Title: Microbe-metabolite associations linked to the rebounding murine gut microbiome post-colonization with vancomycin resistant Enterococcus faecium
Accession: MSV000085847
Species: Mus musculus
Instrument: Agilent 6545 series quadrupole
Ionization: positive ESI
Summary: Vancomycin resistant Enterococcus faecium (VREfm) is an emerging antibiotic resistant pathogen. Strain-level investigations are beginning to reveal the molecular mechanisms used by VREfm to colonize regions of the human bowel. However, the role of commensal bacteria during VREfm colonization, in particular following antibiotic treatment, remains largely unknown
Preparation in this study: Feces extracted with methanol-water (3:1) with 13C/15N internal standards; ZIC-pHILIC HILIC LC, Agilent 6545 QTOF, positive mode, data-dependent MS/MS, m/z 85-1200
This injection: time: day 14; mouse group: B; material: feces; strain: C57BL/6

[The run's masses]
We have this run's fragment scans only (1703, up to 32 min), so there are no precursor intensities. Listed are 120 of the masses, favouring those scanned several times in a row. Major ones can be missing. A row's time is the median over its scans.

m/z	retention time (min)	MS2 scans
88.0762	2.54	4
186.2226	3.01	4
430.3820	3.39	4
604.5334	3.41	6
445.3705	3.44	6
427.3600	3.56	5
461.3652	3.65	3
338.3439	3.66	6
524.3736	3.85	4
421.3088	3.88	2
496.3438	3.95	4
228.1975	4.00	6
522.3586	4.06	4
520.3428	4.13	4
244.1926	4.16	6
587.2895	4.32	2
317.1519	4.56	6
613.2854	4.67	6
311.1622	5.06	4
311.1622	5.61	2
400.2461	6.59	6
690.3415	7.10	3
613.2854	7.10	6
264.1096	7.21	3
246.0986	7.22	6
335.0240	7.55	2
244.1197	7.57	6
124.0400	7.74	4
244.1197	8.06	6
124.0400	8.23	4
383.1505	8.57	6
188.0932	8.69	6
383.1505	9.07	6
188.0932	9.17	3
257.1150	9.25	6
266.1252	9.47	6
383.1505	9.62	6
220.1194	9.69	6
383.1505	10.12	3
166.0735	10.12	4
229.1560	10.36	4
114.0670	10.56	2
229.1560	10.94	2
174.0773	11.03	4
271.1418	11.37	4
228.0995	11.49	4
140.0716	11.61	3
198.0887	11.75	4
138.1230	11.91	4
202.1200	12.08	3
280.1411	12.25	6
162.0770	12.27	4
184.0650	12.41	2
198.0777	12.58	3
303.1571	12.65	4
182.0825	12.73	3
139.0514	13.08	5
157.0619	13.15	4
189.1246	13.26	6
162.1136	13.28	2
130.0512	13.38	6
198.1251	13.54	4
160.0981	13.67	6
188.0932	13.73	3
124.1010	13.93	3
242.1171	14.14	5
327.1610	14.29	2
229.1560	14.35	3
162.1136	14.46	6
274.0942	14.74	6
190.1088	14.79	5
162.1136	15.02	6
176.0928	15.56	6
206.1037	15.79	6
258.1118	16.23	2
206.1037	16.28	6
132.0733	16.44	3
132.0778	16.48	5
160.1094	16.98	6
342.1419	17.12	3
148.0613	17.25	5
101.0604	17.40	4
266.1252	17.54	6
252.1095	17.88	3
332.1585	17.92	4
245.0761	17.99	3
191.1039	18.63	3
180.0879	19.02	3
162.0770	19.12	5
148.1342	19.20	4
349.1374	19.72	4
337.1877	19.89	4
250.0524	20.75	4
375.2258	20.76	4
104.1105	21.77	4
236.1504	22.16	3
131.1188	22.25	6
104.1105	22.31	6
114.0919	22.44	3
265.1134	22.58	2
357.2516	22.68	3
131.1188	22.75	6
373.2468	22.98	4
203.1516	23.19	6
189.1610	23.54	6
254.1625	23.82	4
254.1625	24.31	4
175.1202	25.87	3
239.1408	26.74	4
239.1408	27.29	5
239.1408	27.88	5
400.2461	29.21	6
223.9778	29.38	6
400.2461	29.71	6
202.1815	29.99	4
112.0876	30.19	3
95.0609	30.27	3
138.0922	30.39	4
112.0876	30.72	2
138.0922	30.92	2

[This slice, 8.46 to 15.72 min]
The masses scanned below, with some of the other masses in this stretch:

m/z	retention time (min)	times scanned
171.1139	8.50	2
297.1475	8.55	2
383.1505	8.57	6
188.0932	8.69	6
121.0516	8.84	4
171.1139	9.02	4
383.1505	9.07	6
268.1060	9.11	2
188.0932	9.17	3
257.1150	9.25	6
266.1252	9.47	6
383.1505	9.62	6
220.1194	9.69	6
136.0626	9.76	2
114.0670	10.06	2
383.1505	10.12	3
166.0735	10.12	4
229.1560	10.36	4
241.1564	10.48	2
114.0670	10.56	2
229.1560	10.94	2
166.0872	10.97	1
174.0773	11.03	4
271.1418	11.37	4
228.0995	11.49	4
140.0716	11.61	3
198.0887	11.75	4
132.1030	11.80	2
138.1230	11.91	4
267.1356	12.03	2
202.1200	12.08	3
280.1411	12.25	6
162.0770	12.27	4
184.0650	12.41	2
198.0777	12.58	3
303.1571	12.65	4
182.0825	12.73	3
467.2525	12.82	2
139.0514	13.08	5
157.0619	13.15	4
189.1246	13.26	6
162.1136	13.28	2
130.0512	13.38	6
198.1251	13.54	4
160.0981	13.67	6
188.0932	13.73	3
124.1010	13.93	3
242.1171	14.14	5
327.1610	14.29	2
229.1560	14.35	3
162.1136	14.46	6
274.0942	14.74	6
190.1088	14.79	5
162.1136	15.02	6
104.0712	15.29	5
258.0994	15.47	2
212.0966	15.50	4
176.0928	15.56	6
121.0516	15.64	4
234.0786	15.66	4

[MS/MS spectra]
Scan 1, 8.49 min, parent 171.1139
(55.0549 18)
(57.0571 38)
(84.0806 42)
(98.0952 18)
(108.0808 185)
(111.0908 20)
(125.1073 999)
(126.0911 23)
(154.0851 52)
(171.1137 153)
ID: Ion C8H15N2O2+, likely [M+H]+ of C8H14N2O2; structure open. Class: Carboxylic acids and derivatives.
Fragment ions: m/z 171.1137 C8H15N2O2+ precursor; m/z 125.1073 C7H13N2+ loss of CH2O2; m/z 108.0808 C7H10N+ loss of CH5NO2; m/z 84.0806 C5H10N+ loss of C3H5NO2

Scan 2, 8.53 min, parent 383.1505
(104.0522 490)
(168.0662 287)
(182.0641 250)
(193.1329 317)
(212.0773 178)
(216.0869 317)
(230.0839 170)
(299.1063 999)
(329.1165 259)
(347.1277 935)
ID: Ion C14H27N2O8S+, likely [M+H]+ of C14H26N2O8S; structure open. Class: Carboxylic acids and derivatives.
Chance of each structure for C14H26N2O8S [M+H]+: CSCCC(NCC(=O)C(O)C(O)C(O)CO)C(=O)NC(C)C(=O)O (in silico) (9%); CSCCC(NC(=O)C(C)NCC(=O)C(O)C(O)C(O)CO)C(=O)O (in silico) (3%); not listed (88%)
Fragment ions: m/z 347.1277 C14H23N2O6S+ loss of 2 H2O; m/z 329.1165 C14H21N2O5S+ loss of 3 H2O; m/z 299.1063 C13H19N2O4S+; m/z 230.0839 C10H16NO3S+; m/z 216.0869 C9H14NO5+; m/z 212.0773 C6H14NO7+; m/z 193.1329 C11H17N2O+; m/z 182.0641 C9H12NOS+; m/z 168.0662 C8H10NO3+; m/z 104.0522 C4H10NS+

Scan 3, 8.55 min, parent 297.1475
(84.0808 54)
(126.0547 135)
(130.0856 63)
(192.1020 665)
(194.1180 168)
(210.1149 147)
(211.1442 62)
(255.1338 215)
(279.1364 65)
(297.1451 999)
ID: Ion C14H21N2O5+, likely [M+H]+ of C14H20N2O5; structure open. Class: Carboxylic acids and derivatives.
Chance of each structure for C14H20N2O5 [M+H]+: CC(=O)NC(CCCCn1cc(O)c(=O)cc1C)C(=O)O (in silico) (7%); CC(=O)NC(CCCCn1ccc(=O)c(O)c1C)C(=O)O (in silico) (5%); CC(=O)NC(CCCCNCC(=O)c1ccco1)C(=O)O (in silico) (4%); not listed (84%)
Fragment ions: m/z 297.1451 C14H21N2O5+ precursor; m/z 255.1338 C12H19N2O4+ loss of C2H2O; m/z 211.1442 C11H19N2O2+ loss of C3H2O3; m/z 194.1180 C11H16NO2+; m/z 192.1020 C11H14NO2+; m/z 130.0856 C6H12NO2+; m/z 126.0547 C6H8NO2+; m/z 84.0808 C5H10N+

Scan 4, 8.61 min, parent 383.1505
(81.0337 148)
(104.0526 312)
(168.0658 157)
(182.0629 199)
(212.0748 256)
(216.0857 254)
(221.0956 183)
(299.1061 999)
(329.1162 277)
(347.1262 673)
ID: Ion C14H27N2O8S+, likely [M+H]+ of C14H26N2O8S; structure open. Class: Carboxylic acids and derivatives.
Chance of each structure for C14H26N2O8S [M+H]+: CSCCC(NCC(=O)C(O)C(O)C(O)CO)C(=O)NC(C)C(=O)O (in silico) (9%); CSCCC(NC(=O)C(C)NCC(=O)C(O)C(O)C(O)CO)C(=O)O (in silico) (3%); not listed (88%)
Fragment ions: m/z 347.1262 C14H23N2O6S+ loss of 2 H2O; m/z 329.1162 C14H21N2O5S+ loss of 3 H2O; m/z 299.1061 C13H19N2O4S+; m/z 221.0956 C8H17N2O3S+; m/z 216.0857 C9H14NO5+; m/z 182.0629 C9H12NOS+; m/z 168.0658 C8H10NO3+; m/z 104.0526 C4H10NS+; m/z 81.0337 C5H5O+

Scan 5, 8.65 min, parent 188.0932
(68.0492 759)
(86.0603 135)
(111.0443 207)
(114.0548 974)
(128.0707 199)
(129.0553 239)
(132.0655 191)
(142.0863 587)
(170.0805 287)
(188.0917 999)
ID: The ion is C8H14NO4+.
Fragment ions: m/z 188.0917 C8H14NO4+ precursor; m/z 170.0805 C8H12NO3+ loss of H2O; m/z 142.0863 C7H12NO2+ loss of CH2O2; m/z 132.0655 C5H10NO3+ loss of C3H4O; m/z 129.0553 C6H9O3+ loss of C2H5NO; m/z 128.0707 C6H10NO2+ loss of C2H4O2; m/z 114.0548 C5H8NO2+ loss of C3H6O2; m/z 111.0443 C6H7O2+ loss of C2H7NO2; m/z 86.0603 C4H8NO+; m/z 68.0492 C4H6N+

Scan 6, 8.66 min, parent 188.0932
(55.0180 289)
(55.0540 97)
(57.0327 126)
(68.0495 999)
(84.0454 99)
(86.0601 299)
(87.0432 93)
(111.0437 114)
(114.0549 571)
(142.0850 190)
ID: Ion C8H14NO4+, likely [M+H]+ of C8H13NO4; structure open. Class: Carboxylic acids and derivatives.
Chance of each structure for C8H13NO4 [M+H]+: CCC(=O)OC1CNC(C(=O)O)C1 (in silico) (18%); 3-(oxiran-2-ylmethoxy)pyrrolidine-2-carboxylic acid, O=C(O)C1NCCC1OCC1CO1 (5%); not listed (77%)
Fragment ions: m/z 114.0549 C5H8NO2+ loss of C3H6O2; m/z 111.0437 C6H7O2+ loss of C2H7NO2; m/z 87.0432 C4H7O2+; m/z 86.0601 C4H8NO+; m/z 68.0495 C4H6N+; m/z 57.0327 C3H5O+; m/z 55.0540 C4H7+; m/z 55.0180 C3H3O+

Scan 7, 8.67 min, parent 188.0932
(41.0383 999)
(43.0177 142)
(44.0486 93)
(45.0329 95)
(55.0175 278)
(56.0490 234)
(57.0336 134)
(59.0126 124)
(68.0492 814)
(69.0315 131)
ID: The ion is C8H14NO4+.
Fragment ions: m/z 68.0492 C4H6N+; m/z 59.0126 C2H3O2+; m/z 57.0336 C3H5O+; m/z 56.0490 C3H6N+; m/z 55.0175 C3H3O+; m/z 45.0329 C2H5O+; m/z 44.0486 C2H6N+; m/z 43.0177 C2H3O+; m/z 41.0383 C3H5+

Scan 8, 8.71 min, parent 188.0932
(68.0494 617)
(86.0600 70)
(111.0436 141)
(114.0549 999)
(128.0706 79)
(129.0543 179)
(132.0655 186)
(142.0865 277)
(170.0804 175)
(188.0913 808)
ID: The ion is C8H14NO4+.
Fragment ions: m/z 188.0913 C8H14NO4+ precursor; m/z 170.0804 C8H12NO3+ loss of H2O; m/z 142.0865 C7H12NO2+ loss of CH2O2; m/z 132.0655 C5H10NO3+ loss of C3H4O; m/z 129.0543 C6H9O3+ loss of C2H5NO; m/z 128.0706 C6H10NO2+ loss of C2H4O2; m/z 114.0549 C5H8NO2+ loss of C3H6O2; m/z 111.0436 C6H7O2+ loss of C2H7NO2; m/z 86.0600 C4H8NO+; m/z 68.0494 C4H6N+

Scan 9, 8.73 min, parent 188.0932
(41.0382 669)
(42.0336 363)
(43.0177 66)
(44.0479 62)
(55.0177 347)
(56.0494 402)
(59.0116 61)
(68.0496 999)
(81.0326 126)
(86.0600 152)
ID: The ion is C8H14NO4+.
Fragment ions: m/z 86.0600 C4H8NO+; m/z 81.0326 C5H5O+; m/z 68.0496 C4H6N+; m/z 56.0494 C3H6N+; m/z 55.0177 C3H3O+; m/z 43.0177 C2H3O+; m/z 42.0336 C2H4N+; m/z 41.0382 C3H5+

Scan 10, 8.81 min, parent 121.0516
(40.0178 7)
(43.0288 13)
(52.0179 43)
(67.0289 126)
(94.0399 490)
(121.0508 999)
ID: Neutral formula C5H4N4 ([M+H]+); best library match Purine, SMILES c1ncc2nc[nH]c2n1. Class: Organoheterocyclic compounds > Imidazopyrimidines.
Fragment ions: m/z 121.0508 C5H5N4+ precursor; m/z 94.0399 C4H4N3+ loss of HCN; m/z 67.0289 C3H3N2+ loss of C2H2N2; m/z 52.0179 C3H2N+ loss of C2H3N3; m/z 40.0178 C2H2N+ loss of C3H3N3

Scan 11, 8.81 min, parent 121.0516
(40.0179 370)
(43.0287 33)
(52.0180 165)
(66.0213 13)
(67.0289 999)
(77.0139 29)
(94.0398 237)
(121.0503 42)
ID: [M+H]+, C5H4N4, c1ncc2nc[nH]c2n1, Purine [level 2]. Belongs to Imidazopyrimidines.
Fragment ions: m/z 121.0503 C5H5N4+ precursor; m/z 94.0398 C4H4N3+ loss of HCN; m/z 67.0289 C3H3N2+ loss of C2H2N2; m/z 52.0180 C3H2N+ loss of C2H3N3; m/z 40.0179 C2H2N+ loss of C3H3N3

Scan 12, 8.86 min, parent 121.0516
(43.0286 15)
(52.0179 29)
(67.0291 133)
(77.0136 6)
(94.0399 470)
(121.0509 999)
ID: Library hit: Purine; C5H4N4; [M+H]+; c1ncc2nc[nH]c2n1. Stereochemistry is not determined. (Imidazopyrimidines).
Fragment ions: m/z 121.0509 C5H5N4+ precursor; m/z 94.0399 C4H4N3+ loss of HCN; m/z 77.0136 C4HN2+ loss of CH4N2; m/z 67.0291 C3H3N2+ loss of C2H2N2; m/z 52.0179 C3H2N+ loss of C2H3N3

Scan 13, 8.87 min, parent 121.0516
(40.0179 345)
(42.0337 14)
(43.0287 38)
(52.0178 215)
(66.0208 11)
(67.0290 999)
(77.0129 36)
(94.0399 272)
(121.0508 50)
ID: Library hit: Purine; C5H4N4; [M+H]+; c1ncc2nc[nH]c2n1. Isomers are not excluded. Compound class: Organoheterocyclic compounds > Imidazopyrimidines.
Fragment ions: m/z 121.0508 C5H5N4+ precursor; m/z 94.0399 C4H4N3+ loss of HCN; m/z 67.0290 C3H3N2+ loss of C2H2N2; m/z 52.0178 C3H2N+ loss of C2H3N3; m/z 40.0179 C2H2N+ loss of C3H3N3

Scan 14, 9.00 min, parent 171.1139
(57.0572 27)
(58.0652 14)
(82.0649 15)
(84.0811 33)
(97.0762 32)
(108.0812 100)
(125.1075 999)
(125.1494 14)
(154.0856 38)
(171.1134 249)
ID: Ion C8H15N2O2+, likely [M+H]+ of C8H14N2O2; structure open. Class: Carboxylic acids and derivatives.
Fragment ions: m/z 171.1134 C8H15N2O2+ precursor; m/z 125.1075 C7H13N2+ loss of CH2O2; m/z 108.0812 C7H10N+ loss of CH5NO2

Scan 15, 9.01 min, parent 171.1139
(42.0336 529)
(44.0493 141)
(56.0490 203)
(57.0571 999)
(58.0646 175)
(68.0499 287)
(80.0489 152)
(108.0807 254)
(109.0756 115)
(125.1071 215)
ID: The ion is C8H15N2O2+.
Fragment ions: m/z 125.1071 C7H13N2+ loss of CH2O2; m/z 109.0756 C6H9N2+ loss of C2H6O2; m/z 108.0807 C7H10N+ loss of CH5NO2; m/z 80.0489 C5H6N+ loss of C3H9NO2; m/z 68.0499 C4H6N+; m/z 58.0646 C3H8N+; m/z 56.0490 C3H6N+; m/z 44.0493 C2H6N+; m/z 42.0336 C2H4N+

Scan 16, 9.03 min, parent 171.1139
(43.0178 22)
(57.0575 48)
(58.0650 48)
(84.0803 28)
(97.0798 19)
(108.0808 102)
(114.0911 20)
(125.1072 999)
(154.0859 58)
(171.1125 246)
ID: Ion C8H15N2O2+, likely [M+H]+ of C8H14N2O2; structure open. Class: Carboxylic acids and derivatives.
Fragment ions: m/z 171.1125 C8H15N2O2+ precursor; m/z 154.0859 C8H12NO2+ loss of NH3; m/z 125.1072 C7H13N2+ loss of CH2O2; m/z 108.0808 C7H10N+ loss of CH5NO2; m/z 58.0650 C3H8N+

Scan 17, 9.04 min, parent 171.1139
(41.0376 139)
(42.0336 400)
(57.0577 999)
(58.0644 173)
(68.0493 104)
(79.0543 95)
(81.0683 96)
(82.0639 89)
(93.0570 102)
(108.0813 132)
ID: Ion C8H15N2O2+, likely [M+H]+ of C8H14N2O2; structure open.
Fragment ions: m/z 108.0813 C7H10N+ loss of CH5NO2; m/z 93.0570 C6H7N+•; m/z 79.0543 C6H7+ loss of C2H8N2O2; m/z 68.0493 C4H6N+; m/z 58.0644 C3H8N+; m/z 42.0336 C2H4N+; m/z 41.0376 C3H5+

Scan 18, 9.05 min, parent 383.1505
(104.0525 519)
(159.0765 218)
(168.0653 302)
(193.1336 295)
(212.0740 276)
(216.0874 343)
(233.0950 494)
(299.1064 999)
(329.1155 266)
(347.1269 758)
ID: Ion C14H27N2O8S+, likely [M+H]+ of C14H26N2O8S; structure open. Class: Carboxylic acids and derivatives.
Chance of each structure for C14H26N2O8S [M+H]+: CSCCC(NCC(=O)C(O)C(O)C(O)CO)C(=O)NC(C)C(=O)O (in silico) (9%); CSCCC(NC(=O)C(C)NCC(=O)C(O)C(O)C(O)CO)C(=O)O (in silico) (3%); not listed (88%)
Fragment ions: m/z 347.1269 C14H23N2O6S+ loss of 2 H2O; m/z 329.1155 C14H21N2O5S+ loss of 3 H2O; m/z 299.1064 C13H19N2O4S+; m/z 233.0950 C9H17N2O3S+; m/z 216.0874 C9H14NO5+; m/z 193.1336 C11H17N2O+; m/z 168.0653 C8H10NO3+; m/z 159.0765 C6H11N2O3+; m/z 104.0525 C4H10NS+

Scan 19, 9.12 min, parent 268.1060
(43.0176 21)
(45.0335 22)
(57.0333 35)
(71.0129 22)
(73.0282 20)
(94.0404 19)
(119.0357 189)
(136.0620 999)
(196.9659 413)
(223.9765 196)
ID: [M+H]+ of C10H13N5O4: Adenosine, Nc1ncnc2c1ncn2C1OC(CO)C(O)C1O. Class: Purine nucleosides.
Chance of each structure for C10H13N5O4 [M+H]+: Adenosine, Nc1ncnc2c1ncn2C1OC(CO)C(O)C1O (92%); not listed (8%)
Fragment ions: m/z 136.0620 C5H6N5+ protonated adenine; m/z 119.0357 C5H3N4+

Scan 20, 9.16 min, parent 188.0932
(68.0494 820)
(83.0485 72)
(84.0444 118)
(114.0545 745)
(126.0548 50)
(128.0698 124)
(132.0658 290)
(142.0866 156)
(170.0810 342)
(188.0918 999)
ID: The ion is C8H14NO4+.
Fragment ions: m/z 188.0918 C8H14NO4+ precursor; m/z 170.0810 C8H12NO3+ loss of H2O; m/z 142.0866 C7H12NO2+ loss of CH2O2; m/z 132.0658 C5H10NO3+ loss of C3H4O; m/z 128.0698 C6H10NO2+ loss of C2H4O2; m/z 126.0548 C6H8NO2+ loss of C2H6O2; m/z 114.0545 C5H8NO2+ loss of C3H6O2; m/z 84.0444 C4H6NO+; m/z 83.0485 C5H7O+; m/z 68.0494 C4H6N+

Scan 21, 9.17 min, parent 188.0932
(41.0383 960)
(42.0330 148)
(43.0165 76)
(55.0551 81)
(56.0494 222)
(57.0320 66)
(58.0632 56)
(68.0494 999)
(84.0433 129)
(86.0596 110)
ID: The ion is C8H14NO4+.
Fragment ions: m/z 86.0596 C4H8NO+; m/z 68.0494 C4H6N+; m/z 56.0494 C3H6N+; m/z 55.0551 C4H7+; m/z 42.0330 C2H4N+; m/z 41.0383 C3H5+

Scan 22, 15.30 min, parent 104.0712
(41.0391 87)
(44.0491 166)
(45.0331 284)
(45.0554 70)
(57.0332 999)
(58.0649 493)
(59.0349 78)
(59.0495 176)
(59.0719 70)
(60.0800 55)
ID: [M+H]+ of C4H9NO2. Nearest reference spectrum 3-aminoisobutanoic acid, CC(CN)C(=O)O; the fit is partial, so an isomer is as likely. (Organic acids and derivatives > Carboxylic acids and derivatives).
Fragment ions: m/z 59.0495 C3H7O+ loss of CH3NO; m/z 58.0649 C3H8N+ loss of CH2O2; m/z 57.0332 C3H5O+ loss of CH5NO; m/z 45.0331 C2H5O+ loss of C2H5NO; m/z 41.0391 C3H5+ loss of CH5NO2

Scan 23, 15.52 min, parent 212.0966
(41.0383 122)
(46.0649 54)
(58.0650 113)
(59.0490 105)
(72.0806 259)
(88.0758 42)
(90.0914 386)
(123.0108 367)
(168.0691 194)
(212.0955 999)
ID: The ion is C7H18NO4S+. Class: Organic sulfonic acids and derivatives.
Fragment ions: m/z 212.0955 C7H18NO4S+ precursor; m/z 168.0691 C5H14NO3S+ loss of C2H4O; m/z 123.0108 C3H7O3S+ loss of C4H11NO; m/z 90.0914 C4H12NO+; m/z 88.0758 C4H10NO+; m/z 72.0806 C4H10N+; m/z 59.0490 C3H7O+; m/z 58.0650 C3H8N+; m/z 46.0649 C2H8N+; m/z 41.0383 C3H5+

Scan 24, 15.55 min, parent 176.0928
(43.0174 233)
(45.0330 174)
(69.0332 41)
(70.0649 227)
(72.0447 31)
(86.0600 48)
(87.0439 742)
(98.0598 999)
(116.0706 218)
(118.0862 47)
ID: The ion is C7H14NO4+. Class: Carboxylic acids and derivatives.
Fragment ions: m/z 118.0862 C5H12NO2+ loss of C2H2O2; m/z 116.0706 C5H10NO2+ loss of C2H4O2; m/z 98.0598 C5H8NO+ loss of C2H6O3; m/z 87.0439 C4H7O2+ loss of C3H7NO2; m/z 86.0600 C4H8NO+ loss of C3H6O3; m/z 70.0649 C4H8N+; m/z 69.0332 C4H5O+; m/z 45.0330 C2H5O+; m/z 43.0174 C2H3O+

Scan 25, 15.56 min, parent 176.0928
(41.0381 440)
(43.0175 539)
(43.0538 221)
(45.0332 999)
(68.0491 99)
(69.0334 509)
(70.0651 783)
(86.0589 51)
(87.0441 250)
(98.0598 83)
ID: Ion C7H14NO4+, likely [M+H]+ of C7H13NO4; structure open.
Chance of each structure for C7H13NO4 [M+H]+: Spermidic acid, O=C(O)CCCNCCC(=O)O (22%); 4-[(2-methoxyacetyl)amino]butanoic acid, COCC(=O)NCCCC(=O)O (3%); not listed (75%)
Fragment ions: m/z 98.0598 C5H8NO+ loss of C2H6O3; m/z 87.0441 C4H7O2+ loss of C3H7NO2; m/z 70.0651 C4H8N+; m/z 69.0334 C4H5O+; m/z 68.0491 C4H6N+; m/z 45.0332 C2H5O+; m/z 43.0538 C3H7+; m/z 43.0175 C2H3O+; m/z 41.0381 C3H5+

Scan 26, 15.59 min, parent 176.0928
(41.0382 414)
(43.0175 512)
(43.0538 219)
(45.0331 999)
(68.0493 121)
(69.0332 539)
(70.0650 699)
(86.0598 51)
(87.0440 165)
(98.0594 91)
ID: Ion C7H14NO4+, likely [M+H]+ of C7H13NO4; structure open.
Chance of each structure for C7H13NO4 [M+H]+: Spermidic acid, O=C(O)CCCNCCC(=O)O (22%); 4-[(2-methoxyacetyl)amino]butanoic acid, COCC(=O)NCCCC(=O)O (3%); not listed (75%)
Fragment ions: m/z 98.0594 C5H8NO+ loss of C2H6O3; m/z 87.0440 C4H7O2+ loss of C3H7NO2; m/z 86.0598 C4H8NO+ loss of C3H6O3; m/z 70.0650 C4H8N+; m/z 69.0332 C4H5O+; m/z 68.0493 C4H6N+; m/z 45.0331 C2H5O+; m/z 43.0538 C3H7+; m/z 43.0175 C2H3O+; m/z 41.0382 C3H5+

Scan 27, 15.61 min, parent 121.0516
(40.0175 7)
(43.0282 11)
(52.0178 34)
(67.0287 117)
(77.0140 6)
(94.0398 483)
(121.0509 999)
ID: Putatively Purine (C5H4N4, [M+H]+): c1ncc2nc[nH]c2n1 Regioisomers cannot be ruled out by MS2. Belongs to Imidazopyrimidines.
Fragment ions: m/z 121.0509 C5H5N4+ precursor; m/z 94.0398 C4H4N3+ loss of HCN; m/z 77.0140 C4HN2+ loss of CH4N2; m/z 67.0287 C3H3N2+ loss of C2H2N2; m/z 52.0178 C3H2N+ loss of C2H3N3; m/z 40.0175 C2H2N+ loss of C3H3N3

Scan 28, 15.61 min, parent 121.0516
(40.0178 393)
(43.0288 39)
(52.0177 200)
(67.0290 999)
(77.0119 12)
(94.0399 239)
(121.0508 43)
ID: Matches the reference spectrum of Purine. Formula C5H4N4, ion [M+H]+, structure c1ncc2nc[nH]c2n1. A positional isomer or stereoisomer could give the same spectrum. Class: Organoheterocyclic compounds > Imidazopyrimidines.
Fragment ions: m/z 121.0508 C5H5N4+ precursor; m/z 94.0399 C4H4N3+ loss of HCN; m/z 67.0290 C3H3N2+ loss of C2H2N2; m/z 52.0177 C3H2N+ loss of C2H3N3; m/z 40.0178 C2H2N+ loss of C3H3N3

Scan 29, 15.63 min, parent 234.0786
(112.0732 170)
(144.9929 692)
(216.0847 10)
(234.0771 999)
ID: Ion C7H17NNaO4S+, likely [M+Na]+ of C7H17NO4S; structure open. Class: Organic sulfonic acids and derivatives.
Chance of each structure for C7H17NO4S [M+Na]+: C[N+](C)(CCO)CCCS(=O)(=O)[O-] (54%); not listed (46%)
Fragment ions: m/z 234.0771 C7H17NNaO4S+ precursor; m/z 144.9929 C3H6NaO3S+ loss of C4H11NO; m/z 112.0732 C4H11NNaO+

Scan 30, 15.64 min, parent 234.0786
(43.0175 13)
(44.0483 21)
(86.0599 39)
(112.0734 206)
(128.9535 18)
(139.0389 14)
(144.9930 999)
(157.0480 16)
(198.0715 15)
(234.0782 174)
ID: Ion C7H17NNaO4S+, likely [M+Na]+ of C7H17NO4S; structure open. Class: Organic sulfonic acids and derivatives.
Chance of each structure for C7H17NO4S [M+Na]+: C[N+](C)(CCO)CCCS(=O)(=O)[O-] (32%); not listed (68%)
Fragment ions: m/z 234.0782 C7H17NNaO4S+ precursor; m/z 144.9930 C3H6NaO3S+ loss of C4H11NO; m/z 112.0734 C4H11NNaO+

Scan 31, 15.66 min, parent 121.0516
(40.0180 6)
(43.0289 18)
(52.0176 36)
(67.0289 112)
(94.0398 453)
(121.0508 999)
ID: Level 2: Purine | C5H4N4 | [M+H]+ | c1ncc2nc[nH]c2n1. Compound class: Imidazopyrimidines.
Fragment ions: m/z 121.0508 C5H5N4+ precursor; m/z 94.0398 C4H4N3+ loss of HCN; m/z 67.0289 C3H3N2+ loss of C2H2N2; m/z 52.0176 C3H2N+ loss of C2H3N3; m/z 40.0180 C2H2N+ loss of C3H3N3

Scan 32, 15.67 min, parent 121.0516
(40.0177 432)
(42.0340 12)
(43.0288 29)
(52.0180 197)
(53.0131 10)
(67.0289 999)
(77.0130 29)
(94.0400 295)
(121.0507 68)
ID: C5H4N4, seen as [M+H]+. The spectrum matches Purine, c1ncnc2[nH]cnc12 (MSI level 2). (Imidazopyrimidines).
Fragment ions: m/z 121.0507 C5H5N4+ precursor; m/z 94.0400 C4H4N3+ loss of HCN; m/z 67.0289 C3H3N2+ loss of C2H2N2; m/z 52.0180 C3H2N+ loss of C2H3N3; m/z 40.0177 C2H2N+ loss of C3H3N3

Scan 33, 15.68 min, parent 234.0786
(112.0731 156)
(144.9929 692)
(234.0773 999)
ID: Ion C7H17NNaO4S+, likely [M+Na]+ of C7H17NO4S; structure open. Class: Organic sulfonic acids and derivatives.
Chance of each structure for C7H17NO4S [M+Na]+: C[N+](C)(CCO)CCCS(=O)(=O)[O-] (54%); not listed (46%)
Fragment ions: m/z 234.0773 C7H17NNaO4S+ precursor; m/z 144.9929 C3H6NaO3S+ loss of C4H11NO; m/z 112.0731 C4H11NNaO+

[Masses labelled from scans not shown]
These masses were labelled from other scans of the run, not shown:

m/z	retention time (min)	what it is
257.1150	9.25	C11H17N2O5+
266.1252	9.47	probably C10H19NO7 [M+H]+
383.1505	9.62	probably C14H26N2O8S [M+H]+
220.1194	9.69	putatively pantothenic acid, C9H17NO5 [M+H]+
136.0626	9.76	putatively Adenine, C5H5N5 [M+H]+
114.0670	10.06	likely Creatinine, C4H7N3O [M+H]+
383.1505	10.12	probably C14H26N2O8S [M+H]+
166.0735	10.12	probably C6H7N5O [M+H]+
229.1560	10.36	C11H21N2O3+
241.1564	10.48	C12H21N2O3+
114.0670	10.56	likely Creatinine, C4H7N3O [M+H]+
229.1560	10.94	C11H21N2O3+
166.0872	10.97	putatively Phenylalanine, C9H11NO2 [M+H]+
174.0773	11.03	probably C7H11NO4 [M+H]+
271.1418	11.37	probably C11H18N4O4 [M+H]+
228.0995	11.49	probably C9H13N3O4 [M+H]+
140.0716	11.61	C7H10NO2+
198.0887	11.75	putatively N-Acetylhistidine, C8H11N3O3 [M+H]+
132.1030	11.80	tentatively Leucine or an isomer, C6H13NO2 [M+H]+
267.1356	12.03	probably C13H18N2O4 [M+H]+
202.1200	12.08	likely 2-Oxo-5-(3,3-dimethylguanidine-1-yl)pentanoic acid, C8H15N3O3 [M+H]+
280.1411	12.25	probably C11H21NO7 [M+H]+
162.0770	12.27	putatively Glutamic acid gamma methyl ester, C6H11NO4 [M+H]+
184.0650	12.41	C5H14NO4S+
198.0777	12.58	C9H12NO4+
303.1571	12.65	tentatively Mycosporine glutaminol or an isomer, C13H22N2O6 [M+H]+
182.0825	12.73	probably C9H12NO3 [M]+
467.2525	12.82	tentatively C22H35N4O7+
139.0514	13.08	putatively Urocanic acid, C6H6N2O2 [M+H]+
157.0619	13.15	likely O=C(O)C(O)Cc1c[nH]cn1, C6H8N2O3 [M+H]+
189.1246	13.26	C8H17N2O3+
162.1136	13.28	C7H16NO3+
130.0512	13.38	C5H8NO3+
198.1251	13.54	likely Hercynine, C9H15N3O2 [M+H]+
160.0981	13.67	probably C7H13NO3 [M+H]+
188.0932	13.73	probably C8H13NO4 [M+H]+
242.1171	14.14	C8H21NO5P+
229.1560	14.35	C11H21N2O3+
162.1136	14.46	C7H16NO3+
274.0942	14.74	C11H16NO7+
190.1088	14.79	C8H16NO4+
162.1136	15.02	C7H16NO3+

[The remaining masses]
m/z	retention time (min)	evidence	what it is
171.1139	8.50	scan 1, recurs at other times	probably C8H14N2O2 [M+H]+ (perhaps background, or a peak's tail)
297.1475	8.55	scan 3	probably C14H20N2O5 [M+H]+
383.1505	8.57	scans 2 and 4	probably C14H26N2O8S [M+H]+
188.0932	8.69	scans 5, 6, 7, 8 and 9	probably C8H13NO4 [M+H]+
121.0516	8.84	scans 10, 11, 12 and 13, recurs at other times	putatively Purine, C5H4N4 [M+H]+ (perhaps background, or a peak's tail)
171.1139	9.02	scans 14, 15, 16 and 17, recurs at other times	probably C8H14N2O2 [M+H]+ (perhaps background, or a peak's tail)
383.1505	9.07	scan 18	probably C14H26N2O8S [M+H]+
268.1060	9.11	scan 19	Adenosine, C10H13N5O4 [M+H]+
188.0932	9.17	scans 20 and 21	C8H14NO4+
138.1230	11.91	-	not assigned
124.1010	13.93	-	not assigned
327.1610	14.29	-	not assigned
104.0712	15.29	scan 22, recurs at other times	tentatively 3-aminoisobutanoic acid or an isomer, C4H9NO2 [M+H]+ (perhaps background, or a peak's tail)
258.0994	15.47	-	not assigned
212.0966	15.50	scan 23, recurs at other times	C7H18NO4S+ (perhaps background, or a peak's tail)
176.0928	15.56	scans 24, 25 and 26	probably C7H13NO4 [M+H]+
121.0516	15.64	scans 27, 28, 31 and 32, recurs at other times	putatively Purine, C5H4N4 [M+H]+ (perhaps background, or a peak's tail)
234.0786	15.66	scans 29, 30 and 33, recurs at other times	probably C7H17NO4S [M+Na]+ (perhaps background, or a peak's tail)